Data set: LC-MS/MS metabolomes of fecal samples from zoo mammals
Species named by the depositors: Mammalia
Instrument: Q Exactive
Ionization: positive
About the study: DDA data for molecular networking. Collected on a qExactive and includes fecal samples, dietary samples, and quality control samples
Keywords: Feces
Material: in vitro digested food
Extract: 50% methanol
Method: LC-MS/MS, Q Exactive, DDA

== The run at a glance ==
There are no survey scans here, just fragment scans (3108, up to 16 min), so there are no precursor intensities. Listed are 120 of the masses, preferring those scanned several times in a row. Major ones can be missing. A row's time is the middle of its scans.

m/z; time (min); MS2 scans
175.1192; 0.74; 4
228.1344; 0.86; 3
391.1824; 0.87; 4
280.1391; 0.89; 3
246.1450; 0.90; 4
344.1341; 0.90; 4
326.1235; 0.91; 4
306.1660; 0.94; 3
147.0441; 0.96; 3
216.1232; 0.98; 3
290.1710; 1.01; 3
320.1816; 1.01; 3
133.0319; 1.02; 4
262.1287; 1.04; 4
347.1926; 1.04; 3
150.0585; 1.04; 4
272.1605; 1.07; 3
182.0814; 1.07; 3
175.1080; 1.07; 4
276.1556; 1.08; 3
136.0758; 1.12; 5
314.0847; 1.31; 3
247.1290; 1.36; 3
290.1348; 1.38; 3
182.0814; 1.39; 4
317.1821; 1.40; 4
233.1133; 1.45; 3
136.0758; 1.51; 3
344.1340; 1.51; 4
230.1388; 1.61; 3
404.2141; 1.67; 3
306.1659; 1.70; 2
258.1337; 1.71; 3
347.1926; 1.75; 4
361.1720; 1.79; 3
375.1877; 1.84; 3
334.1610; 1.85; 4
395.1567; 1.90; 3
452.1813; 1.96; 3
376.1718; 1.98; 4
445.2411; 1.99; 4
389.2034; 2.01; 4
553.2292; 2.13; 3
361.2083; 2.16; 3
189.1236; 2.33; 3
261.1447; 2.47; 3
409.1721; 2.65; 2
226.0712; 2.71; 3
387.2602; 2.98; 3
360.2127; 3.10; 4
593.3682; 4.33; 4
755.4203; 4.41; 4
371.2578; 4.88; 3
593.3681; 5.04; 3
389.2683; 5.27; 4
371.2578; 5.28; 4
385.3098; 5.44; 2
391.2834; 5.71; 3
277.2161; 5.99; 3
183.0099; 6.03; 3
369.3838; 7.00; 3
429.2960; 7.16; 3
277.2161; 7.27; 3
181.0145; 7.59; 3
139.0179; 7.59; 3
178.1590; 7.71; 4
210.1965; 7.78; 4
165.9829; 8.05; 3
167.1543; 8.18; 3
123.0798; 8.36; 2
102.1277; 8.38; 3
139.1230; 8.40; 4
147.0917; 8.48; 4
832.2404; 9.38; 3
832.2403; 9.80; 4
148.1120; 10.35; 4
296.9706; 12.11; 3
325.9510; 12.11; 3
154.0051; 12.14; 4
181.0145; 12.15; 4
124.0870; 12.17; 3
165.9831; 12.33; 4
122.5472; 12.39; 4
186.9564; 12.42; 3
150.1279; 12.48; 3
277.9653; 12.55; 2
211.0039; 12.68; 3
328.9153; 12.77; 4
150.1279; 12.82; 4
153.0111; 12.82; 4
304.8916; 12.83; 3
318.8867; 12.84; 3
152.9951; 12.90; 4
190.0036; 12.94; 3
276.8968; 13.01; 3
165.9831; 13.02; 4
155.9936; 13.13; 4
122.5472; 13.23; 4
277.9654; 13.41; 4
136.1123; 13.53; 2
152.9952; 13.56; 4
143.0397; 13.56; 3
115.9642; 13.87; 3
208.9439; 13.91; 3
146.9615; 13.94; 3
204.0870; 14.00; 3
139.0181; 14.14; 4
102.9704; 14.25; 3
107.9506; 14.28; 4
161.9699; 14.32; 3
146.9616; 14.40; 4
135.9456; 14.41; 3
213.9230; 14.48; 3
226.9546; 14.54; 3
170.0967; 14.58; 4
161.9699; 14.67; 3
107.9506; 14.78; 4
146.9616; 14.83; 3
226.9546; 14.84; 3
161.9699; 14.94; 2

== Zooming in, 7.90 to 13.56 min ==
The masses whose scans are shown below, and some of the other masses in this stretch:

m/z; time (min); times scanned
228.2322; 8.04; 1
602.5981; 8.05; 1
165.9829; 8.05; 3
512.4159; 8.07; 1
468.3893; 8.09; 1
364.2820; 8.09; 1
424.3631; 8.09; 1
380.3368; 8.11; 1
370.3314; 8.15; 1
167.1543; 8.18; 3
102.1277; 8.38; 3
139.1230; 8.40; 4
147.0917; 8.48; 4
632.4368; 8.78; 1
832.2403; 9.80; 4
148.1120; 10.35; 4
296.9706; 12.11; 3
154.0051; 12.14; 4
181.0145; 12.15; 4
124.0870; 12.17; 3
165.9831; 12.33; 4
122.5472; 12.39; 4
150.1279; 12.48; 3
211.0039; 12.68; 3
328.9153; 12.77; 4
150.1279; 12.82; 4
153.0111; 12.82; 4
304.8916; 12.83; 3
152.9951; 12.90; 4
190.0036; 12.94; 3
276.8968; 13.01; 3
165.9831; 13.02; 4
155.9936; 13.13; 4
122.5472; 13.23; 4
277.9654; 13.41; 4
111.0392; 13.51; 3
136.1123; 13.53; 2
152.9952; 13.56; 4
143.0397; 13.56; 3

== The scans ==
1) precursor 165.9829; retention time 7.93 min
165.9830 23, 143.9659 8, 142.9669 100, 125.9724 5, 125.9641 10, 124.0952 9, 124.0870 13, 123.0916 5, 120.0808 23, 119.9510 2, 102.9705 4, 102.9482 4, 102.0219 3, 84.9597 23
Reads as inorganic or metal-containing ion.

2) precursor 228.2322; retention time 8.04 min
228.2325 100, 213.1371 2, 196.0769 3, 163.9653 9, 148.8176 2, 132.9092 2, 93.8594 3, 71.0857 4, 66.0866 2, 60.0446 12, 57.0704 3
The ion is C14H30NO+.

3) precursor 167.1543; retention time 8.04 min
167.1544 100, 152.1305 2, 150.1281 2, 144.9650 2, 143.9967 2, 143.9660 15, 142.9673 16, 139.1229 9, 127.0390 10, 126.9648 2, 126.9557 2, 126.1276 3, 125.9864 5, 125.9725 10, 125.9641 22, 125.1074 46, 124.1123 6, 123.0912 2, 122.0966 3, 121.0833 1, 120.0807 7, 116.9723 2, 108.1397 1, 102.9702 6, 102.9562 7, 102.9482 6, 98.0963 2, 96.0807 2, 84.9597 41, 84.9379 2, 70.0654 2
The ion is C10H19N2+.

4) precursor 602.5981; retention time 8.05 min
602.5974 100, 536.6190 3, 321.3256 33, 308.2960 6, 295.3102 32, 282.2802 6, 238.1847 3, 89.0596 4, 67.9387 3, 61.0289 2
Fragments with one fitting formula: 89.0596 C4H9O2+, 61.0289 C2H5O2+. Formula candidates: C39H76N3O+ 0.08.

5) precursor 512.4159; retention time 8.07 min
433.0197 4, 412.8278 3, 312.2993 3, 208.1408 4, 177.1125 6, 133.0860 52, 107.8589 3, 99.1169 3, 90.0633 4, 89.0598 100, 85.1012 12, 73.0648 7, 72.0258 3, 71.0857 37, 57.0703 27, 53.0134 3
Tentatively Dodecylheptaglycol, CCCCCCCCCCCCOCCOCCOCCOCCOCCOCCOCCO or a related isomer (C26H54O8, [M+NH4]+). Class: Organooxygen compounds.
Assigned peaks: 177.1125 C8H17O4+; 133.0860 C6H13O3+; 89.0598 C4H9O2+; 85.1012 C6H13+; 73.0648 C4H9O+; 71.0857 C5H11+; 57.0703 C4H9+

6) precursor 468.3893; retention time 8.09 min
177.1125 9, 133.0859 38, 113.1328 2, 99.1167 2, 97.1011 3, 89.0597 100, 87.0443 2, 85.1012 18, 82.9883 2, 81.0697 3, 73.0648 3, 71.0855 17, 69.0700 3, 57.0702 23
Tentatively Hexaethylene glycol monododecyl ether, CCCCCCCCCCCCOCCOCCOCCOCCOCCOCCO or a related isomer (C24H50O7, [M+NH4]+).
Assigned peaks: 85.1012 C6H13+; 71.0855 C5H11+; 57.0702 C4H9+

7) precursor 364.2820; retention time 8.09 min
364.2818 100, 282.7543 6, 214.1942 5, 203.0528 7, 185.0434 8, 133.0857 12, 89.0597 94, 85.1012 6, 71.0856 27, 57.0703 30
Tentatively Leu-C14:0, CCCCCCCCCCCCCC(=O)NC(CC(C)C)C(=O)O or a related isomer (C20H39NO3, [M+Na]+). Class: Carboxylic acids and derivatives. Another ion of the same compound would help confirm this.
Assigned peaks: 364.2818 precursor; 85.1012 C6H13+; 71.0856 C5H11+; 57.0703 C4H9+

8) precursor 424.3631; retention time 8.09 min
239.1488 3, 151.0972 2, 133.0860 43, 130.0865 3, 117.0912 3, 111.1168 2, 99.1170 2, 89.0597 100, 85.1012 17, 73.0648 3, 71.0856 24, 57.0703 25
Tentatively Laureth-5, CCCCCCCCCCCCOCCOCCOCCOCCOCCO or a related isomer (C22H46O6, [M+NH4]+). Class: Organooxygen compounds.
Assigned peaks: 85.1012 C6H13+; 71.0856 C5H11+; 57.0703 C4H9+

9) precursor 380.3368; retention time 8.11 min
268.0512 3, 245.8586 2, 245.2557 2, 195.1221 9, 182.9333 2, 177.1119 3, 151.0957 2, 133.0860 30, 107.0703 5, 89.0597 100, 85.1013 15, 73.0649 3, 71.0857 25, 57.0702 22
Likely 3,6,9,12-Tetraoxatetracosan-1-ol, CCCCCCCCCCCCOCCOCCOCCOCCO or a close isomer (C20H42O5, [M+NH4]+). Class: Organooxygen compounds.
Assigned peaks: 195.1221 C8H19O5+; 107.0703 C4H11O3+; 85.1013 C6H13+; 71.0857 C5H11+; 57.0702 C4H9+

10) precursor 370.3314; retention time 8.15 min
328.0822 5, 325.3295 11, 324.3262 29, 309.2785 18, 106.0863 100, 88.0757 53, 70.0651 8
Likely the lipid FA 18:1 amide of diethanolamine (C22H43NO3, [M+H]+).
Assigned peaks: 324.3262 C21H42NO+; 309.2785 C20H37O2+; 106.0863 C4H12NO2+; 88.0757 C4H10NO+; 70.0651 C4H8N+

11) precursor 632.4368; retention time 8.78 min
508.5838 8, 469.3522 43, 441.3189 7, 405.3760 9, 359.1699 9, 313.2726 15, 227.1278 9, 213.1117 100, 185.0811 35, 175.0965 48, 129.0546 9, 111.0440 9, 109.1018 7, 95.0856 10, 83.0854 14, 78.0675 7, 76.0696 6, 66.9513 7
Ion formula probably C33H62NO10+.
Assigned peaks: 469.3522 C27H49O6+; 359.1699 C17H27O8+; 313.2726 C19H37O3+; 227.1278 C12H19O4+; 213.1117 C11H17O4+; 185.0811 C9H13O4+; 175.0965 C8H15O4+; 129.0546 C6H9O3+; 111.0440 C6H7O2+; 109.1018 C8H13+; 95.0856 C7H11+; 83.0854 C6H11+

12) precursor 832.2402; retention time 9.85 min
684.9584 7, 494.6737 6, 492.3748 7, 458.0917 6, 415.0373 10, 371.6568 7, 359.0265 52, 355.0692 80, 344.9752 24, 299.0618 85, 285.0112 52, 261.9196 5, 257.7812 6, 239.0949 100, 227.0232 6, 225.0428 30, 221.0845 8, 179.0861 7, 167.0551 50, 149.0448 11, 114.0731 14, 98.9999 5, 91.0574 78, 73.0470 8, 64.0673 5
Reads as siloxane background ion.

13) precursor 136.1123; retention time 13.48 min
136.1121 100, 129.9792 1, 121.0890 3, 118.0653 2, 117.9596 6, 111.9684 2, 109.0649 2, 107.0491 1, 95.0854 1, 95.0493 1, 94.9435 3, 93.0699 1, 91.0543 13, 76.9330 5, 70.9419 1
The ion is C9H14N+.

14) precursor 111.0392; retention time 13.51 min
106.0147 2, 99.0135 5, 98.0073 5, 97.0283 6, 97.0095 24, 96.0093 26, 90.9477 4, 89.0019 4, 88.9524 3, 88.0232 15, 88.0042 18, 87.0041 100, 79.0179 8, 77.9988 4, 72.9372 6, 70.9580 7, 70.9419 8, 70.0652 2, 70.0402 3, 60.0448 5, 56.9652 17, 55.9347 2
Fragments with one fitting formula: 60.0448 C2H6NO+.

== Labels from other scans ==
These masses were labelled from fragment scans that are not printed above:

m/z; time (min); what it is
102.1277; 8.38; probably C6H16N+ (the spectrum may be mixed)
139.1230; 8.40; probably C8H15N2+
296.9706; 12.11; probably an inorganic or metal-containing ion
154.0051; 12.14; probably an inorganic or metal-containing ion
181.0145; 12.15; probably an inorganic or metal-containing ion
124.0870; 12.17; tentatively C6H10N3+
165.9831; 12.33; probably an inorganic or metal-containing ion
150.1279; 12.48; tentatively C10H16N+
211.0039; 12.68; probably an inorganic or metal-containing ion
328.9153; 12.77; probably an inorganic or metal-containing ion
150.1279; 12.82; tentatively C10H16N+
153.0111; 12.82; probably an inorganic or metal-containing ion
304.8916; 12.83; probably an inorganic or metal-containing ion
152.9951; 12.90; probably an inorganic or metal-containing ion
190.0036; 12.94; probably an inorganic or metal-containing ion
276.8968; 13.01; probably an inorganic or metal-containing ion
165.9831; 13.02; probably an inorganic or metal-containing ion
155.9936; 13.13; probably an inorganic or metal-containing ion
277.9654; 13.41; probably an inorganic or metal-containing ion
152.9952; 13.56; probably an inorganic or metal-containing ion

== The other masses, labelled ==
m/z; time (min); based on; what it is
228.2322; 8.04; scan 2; probably C14H30NO+
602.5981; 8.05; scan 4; not assigned
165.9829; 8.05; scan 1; probably an inorganic or metal-containing ion
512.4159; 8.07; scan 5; tentatively Dodecylheptaglycol or an isomer, C26H54O8 [M+NH4]+, usually a lab contaminant
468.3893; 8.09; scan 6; tentatively Hexaethylene glycol monododecyl ether or an isomer, C24H50O7 [M+NH4]+, usually a lab contaminant
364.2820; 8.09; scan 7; tentatively Leu-C14:0 or an isomer, C20H39NO3 [M+Na]+
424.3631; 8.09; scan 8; tentatively Laureth-5 or an isomer, C22H46O6 [M+NH4]+, usually a lab contaminant
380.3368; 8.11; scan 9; likely 3,6,9,12-Tetraoxatetracosan-1-ol or an isomer, C20H42O5 [M+NH4]+, usually a lab contaminant
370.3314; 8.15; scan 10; likely FA 18:1 amide of diethanolamine, C22H43NO3 [M+H]+, usually a lab contaminant
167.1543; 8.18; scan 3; probably C10H19N2+
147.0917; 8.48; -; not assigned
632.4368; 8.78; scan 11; tentatively C33H62NO10+
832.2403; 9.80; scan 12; probably a siloxane background ion
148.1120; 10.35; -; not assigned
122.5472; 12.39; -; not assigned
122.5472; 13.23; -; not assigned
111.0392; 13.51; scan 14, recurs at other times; not assigned (perhaps background, or a peak's tail)
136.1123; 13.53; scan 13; probably C9H14N+
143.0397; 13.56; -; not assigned